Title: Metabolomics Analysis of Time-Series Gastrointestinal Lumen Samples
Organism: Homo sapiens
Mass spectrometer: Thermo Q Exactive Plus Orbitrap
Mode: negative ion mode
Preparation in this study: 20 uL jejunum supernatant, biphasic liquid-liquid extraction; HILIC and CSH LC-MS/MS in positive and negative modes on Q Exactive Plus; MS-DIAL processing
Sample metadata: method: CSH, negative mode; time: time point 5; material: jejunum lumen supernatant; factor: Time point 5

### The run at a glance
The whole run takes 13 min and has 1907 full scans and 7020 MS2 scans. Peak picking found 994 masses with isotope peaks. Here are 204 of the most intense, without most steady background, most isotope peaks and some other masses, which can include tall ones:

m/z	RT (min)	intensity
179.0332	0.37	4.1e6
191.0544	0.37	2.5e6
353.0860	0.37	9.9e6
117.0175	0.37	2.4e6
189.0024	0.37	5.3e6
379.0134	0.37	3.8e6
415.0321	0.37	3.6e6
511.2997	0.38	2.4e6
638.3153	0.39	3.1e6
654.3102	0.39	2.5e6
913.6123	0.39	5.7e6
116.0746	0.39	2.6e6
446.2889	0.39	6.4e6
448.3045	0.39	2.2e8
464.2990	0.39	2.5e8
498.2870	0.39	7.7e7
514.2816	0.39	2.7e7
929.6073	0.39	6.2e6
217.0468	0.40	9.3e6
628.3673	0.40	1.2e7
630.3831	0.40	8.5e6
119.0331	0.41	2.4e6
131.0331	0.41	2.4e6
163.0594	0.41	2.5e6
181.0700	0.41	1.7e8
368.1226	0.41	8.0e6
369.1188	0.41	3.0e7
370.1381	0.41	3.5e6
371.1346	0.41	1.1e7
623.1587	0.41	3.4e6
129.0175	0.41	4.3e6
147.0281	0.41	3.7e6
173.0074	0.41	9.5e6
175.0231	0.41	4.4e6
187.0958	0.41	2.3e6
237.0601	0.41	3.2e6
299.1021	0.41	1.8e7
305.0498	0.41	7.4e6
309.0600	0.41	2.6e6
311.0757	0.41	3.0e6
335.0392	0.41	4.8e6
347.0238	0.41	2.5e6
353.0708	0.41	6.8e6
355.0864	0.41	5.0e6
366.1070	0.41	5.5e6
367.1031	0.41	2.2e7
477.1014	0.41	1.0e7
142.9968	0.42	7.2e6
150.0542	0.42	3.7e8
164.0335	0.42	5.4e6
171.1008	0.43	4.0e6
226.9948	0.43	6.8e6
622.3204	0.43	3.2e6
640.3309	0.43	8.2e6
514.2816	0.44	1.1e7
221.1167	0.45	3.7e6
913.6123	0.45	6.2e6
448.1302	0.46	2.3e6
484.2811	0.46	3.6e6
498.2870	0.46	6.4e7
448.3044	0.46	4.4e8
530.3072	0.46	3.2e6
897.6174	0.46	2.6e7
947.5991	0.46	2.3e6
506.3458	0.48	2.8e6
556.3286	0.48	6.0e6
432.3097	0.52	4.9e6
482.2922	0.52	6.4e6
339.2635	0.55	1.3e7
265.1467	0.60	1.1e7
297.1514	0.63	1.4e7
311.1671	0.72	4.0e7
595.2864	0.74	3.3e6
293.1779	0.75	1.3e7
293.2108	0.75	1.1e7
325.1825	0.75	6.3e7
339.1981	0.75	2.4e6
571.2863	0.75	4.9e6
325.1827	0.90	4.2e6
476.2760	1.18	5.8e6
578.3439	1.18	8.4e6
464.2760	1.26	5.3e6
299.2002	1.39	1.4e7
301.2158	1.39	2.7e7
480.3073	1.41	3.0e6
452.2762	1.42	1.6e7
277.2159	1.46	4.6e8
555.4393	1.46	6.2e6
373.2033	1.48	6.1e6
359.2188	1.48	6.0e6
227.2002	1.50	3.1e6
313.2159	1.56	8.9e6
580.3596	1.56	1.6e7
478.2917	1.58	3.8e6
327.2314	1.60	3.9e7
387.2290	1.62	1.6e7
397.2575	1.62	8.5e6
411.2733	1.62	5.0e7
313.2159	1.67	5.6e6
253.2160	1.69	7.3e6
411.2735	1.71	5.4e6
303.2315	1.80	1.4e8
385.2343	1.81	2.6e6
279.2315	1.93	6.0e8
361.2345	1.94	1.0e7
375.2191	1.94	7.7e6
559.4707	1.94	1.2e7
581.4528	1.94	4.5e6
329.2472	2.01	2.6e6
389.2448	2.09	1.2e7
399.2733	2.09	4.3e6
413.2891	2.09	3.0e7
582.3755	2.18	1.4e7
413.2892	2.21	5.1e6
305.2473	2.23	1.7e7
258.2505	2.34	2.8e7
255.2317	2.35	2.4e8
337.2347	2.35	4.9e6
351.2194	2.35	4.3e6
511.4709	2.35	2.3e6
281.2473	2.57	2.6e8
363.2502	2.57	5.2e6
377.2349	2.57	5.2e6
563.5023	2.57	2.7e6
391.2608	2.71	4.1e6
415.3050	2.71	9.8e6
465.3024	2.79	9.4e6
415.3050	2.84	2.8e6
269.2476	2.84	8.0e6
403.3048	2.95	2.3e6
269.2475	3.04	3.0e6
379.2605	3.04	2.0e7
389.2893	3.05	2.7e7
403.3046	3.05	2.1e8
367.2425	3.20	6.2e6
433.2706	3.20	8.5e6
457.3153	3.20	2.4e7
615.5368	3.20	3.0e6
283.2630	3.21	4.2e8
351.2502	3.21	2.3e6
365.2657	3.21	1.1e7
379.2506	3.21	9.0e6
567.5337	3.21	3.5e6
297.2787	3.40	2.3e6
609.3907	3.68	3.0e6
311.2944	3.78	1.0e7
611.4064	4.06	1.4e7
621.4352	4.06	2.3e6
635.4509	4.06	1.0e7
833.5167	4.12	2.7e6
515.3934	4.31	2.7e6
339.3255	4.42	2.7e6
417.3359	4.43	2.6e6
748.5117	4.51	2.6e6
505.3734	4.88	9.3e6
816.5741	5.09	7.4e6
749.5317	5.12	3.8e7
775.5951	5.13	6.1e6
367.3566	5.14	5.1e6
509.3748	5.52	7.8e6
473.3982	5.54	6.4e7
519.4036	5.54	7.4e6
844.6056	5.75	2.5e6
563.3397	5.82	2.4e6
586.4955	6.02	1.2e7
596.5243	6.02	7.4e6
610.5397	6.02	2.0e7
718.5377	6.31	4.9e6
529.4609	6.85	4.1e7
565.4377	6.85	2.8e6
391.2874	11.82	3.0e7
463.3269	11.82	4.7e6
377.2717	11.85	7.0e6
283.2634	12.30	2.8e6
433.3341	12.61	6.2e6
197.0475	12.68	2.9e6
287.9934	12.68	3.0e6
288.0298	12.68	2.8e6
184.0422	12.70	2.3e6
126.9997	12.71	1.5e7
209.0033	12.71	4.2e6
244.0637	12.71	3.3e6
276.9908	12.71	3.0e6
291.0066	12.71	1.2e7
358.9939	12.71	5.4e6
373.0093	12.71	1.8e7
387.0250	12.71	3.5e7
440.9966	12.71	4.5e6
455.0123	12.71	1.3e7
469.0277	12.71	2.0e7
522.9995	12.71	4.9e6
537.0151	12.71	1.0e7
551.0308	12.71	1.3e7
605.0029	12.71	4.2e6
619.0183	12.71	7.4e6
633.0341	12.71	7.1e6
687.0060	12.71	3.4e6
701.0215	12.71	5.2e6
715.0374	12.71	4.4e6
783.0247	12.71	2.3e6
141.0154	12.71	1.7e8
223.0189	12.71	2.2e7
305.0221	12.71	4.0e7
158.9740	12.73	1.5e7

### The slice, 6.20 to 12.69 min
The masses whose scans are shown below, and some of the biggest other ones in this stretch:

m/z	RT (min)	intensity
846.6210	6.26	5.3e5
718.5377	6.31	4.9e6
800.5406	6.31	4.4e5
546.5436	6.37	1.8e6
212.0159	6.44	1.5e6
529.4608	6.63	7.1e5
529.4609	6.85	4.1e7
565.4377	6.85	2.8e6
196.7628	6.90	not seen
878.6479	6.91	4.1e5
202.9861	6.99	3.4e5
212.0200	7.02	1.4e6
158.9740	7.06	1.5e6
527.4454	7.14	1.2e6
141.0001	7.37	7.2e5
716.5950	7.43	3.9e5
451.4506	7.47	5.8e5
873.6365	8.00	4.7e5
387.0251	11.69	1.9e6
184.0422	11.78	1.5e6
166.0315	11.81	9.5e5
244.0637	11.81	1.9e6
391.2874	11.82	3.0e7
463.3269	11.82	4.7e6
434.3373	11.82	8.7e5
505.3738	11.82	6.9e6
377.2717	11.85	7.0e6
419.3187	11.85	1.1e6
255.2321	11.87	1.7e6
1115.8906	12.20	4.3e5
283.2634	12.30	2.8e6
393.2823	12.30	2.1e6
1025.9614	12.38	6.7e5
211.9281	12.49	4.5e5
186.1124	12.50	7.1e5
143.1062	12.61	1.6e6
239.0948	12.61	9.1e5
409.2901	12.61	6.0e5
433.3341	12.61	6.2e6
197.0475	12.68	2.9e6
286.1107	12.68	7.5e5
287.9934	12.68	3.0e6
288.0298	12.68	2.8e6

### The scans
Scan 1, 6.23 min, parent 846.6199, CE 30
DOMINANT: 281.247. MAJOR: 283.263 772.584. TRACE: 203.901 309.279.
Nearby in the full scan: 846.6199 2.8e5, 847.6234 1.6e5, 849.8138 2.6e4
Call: Level 3: PC 18:0_18:1 | C44H86NO8P | [M+CH3COO]-.
Assigned peaks: 281.247 C18H33O2- | 283.263 C18H35O2- | 309.279 C20H37O2- | 772.584 C43H83NO8P-

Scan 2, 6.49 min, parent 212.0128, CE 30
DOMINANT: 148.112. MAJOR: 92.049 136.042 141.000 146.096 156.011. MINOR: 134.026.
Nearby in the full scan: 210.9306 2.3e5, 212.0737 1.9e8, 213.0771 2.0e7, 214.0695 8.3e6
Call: Formula: undetermined. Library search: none. The spectrum may be mixed.

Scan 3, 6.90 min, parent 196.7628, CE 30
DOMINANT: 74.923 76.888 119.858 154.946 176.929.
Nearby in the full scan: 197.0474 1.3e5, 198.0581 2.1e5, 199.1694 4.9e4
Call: Likely inorganic or metal-containing ion. Estimated probability 0.65.

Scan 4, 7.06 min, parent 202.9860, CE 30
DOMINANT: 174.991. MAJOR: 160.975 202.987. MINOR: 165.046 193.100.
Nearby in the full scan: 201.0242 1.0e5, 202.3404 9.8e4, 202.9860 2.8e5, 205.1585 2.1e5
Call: Best ion formula, uncertain: C6H4ClN2O4-. Estimated probability 0.58.
Assigned peaks: 160.975 C4H2ClN2O3- | 174.991 C5H4ClN2O3- | 202.987 precursor

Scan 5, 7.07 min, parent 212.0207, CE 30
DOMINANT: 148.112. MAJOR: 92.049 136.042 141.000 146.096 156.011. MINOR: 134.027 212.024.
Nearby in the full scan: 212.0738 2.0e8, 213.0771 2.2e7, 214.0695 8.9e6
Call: Formula: undetermined. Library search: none. The spectrum may be mixed.

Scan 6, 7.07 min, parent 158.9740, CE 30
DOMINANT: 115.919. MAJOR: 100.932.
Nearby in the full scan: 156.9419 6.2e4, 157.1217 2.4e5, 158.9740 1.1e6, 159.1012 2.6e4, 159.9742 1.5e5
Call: Likely inorganic or metal-containing ion. Estimated probability 0.80.

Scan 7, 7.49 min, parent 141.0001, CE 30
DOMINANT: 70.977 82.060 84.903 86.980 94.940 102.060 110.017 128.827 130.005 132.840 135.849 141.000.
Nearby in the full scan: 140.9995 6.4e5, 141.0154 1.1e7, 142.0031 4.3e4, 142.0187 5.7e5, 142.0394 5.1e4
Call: Likely inorganic or metal-containing ion. Estimated probability 0.65. The spectrum may be mixed.

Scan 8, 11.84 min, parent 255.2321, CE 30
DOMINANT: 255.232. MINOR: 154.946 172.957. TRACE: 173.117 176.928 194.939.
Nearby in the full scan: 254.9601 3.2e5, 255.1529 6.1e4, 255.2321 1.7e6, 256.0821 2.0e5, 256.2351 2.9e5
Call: Best ion formula, uncertain: C16H31O2-.

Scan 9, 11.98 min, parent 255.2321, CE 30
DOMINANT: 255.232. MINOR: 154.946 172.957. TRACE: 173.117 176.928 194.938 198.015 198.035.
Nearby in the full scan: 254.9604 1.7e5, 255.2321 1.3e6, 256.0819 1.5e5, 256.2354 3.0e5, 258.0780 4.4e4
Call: Best ion formula, uncertain: C16H31O2-.

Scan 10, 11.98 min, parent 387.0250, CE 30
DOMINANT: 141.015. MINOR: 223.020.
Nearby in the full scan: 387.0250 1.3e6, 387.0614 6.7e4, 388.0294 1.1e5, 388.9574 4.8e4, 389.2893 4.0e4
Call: Probably not a sample metabolite as such: salt cluster ion, C10H15O10Na4-. Estimated probability 0.79.

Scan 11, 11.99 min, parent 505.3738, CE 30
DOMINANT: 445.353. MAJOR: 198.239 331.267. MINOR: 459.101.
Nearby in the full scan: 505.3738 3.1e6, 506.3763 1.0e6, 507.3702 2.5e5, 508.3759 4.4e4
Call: Best ion formula, uncertain: C27H53O8-. Estimated probability 0.90.
Assigned peaks: 445.353 C25H49O6-

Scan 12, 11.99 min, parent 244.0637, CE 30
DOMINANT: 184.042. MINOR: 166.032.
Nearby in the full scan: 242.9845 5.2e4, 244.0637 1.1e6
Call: Best ion formula, uncertain: C10H14NO4S-. Estimated probability 0.73.
Assigned peaks: 166.032 C8H8NOS- | 184.042 C8H10NO2S-

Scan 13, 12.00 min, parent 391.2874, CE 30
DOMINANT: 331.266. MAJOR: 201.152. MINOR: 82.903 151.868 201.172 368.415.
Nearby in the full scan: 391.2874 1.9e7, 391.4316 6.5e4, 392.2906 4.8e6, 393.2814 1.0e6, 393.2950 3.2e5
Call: Mass differences fit C2H4O2 to 331.266. Tentative formulas, best first: C21H43O4S- 0.14. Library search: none.

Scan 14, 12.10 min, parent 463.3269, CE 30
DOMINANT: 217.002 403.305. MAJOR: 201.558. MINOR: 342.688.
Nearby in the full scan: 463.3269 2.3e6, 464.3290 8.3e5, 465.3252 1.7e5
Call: Best ion formula, uncertain: C24H47O8-. Much of the strong signal is not assigned to this ion.

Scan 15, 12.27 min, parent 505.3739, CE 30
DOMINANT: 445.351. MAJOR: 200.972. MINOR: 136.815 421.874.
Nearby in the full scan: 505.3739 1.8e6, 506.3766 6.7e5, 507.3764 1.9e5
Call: Best ion formula, uncertain: C27H53O8-. Estimated probability 0.90.
Assigned peaks: 445.351 C25H49O6-

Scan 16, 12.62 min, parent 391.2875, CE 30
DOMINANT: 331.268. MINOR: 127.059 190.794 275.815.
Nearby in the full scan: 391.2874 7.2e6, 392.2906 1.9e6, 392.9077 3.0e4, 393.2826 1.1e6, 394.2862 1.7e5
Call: Best ion formula, uncertain: C21H43O4S-. This scan alone may not settle the call.

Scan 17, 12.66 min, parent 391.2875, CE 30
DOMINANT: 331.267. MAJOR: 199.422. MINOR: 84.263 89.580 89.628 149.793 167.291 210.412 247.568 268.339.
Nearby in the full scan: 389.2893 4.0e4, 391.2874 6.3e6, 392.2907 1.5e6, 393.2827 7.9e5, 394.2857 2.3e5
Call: Best ion formula, uncertain: C21H43O4S-. This scan alone may not settle the call. Much of the strong signal is not assigned to this ion.

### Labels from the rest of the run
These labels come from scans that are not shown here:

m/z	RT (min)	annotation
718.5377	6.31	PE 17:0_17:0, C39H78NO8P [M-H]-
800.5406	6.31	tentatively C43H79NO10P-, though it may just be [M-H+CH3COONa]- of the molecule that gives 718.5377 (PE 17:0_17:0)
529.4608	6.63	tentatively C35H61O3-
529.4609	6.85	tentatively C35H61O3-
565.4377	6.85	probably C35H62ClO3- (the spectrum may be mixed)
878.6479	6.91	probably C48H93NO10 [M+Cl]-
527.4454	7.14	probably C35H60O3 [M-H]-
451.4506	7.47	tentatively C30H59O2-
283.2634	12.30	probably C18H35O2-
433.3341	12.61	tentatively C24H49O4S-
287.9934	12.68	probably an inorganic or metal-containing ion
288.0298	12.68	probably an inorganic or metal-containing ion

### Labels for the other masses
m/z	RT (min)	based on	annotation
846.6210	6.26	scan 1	PC 18:0_18:1, C44H86NO8P [M+CH3COO]-
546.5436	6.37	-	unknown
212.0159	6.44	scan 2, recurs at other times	unknown (perhaps background, or a peak's tail)
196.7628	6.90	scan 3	probably an inorganic or metal-containing ion (not in the survey scan, so doubtful)
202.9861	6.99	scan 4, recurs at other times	tentatively C6H4ClN2O4- (perhaps background, or a peak's tail)
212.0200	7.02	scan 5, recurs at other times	unknown (perhaps background, or a peak's tail)
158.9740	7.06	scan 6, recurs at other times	probably an inorganic or metal-containing ion (perhaps background, or a peak's tail)
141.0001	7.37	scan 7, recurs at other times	probably an inorganic or metal-containing ion (perhaps background, or a peak's tail)
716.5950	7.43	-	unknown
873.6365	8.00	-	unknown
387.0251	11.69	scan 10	probably a salt cluster ion
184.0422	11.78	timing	probably [M-H]- of the molecule that gives 244.0637 (tentatively C8H11NO2S)
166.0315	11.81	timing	probably [M-H-H2O]- of the molecule that gives 244.0637 (tentatively C8H11NO2S)
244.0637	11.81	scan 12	tentatively C10H14NO4S-, which with 184.0422 and 166.0315 fits [M+CH3COO]- of C8H11NO2S
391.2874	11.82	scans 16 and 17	tentatively C21H43O4S-
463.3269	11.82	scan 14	tentatively C24H47O8- (the spectrum may be mixed)
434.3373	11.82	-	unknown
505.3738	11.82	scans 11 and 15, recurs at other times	tentatively C27H53O8- (perhaps background, or a peak's tail)
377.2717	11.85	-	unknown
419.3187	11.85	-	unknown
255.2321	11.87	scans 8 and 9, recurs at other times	tentatively C16H31O2- (perhaps background, or a peak's tail)
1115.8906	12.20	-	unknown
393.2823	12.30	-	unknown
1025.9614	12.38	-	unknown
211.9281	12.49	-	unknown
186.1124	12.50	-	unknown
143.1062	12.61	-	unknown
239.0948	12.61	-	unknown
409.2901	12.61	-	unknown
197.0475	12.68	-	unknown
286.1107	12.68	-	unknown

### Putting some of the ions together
- At 11.81 min, 3 masses probably come from one molecule, C8H11NO2S: 244.0637 [M+CH3COO]-, 184.0422 [M-H]- and 166.0315 [M-H-H2O]-.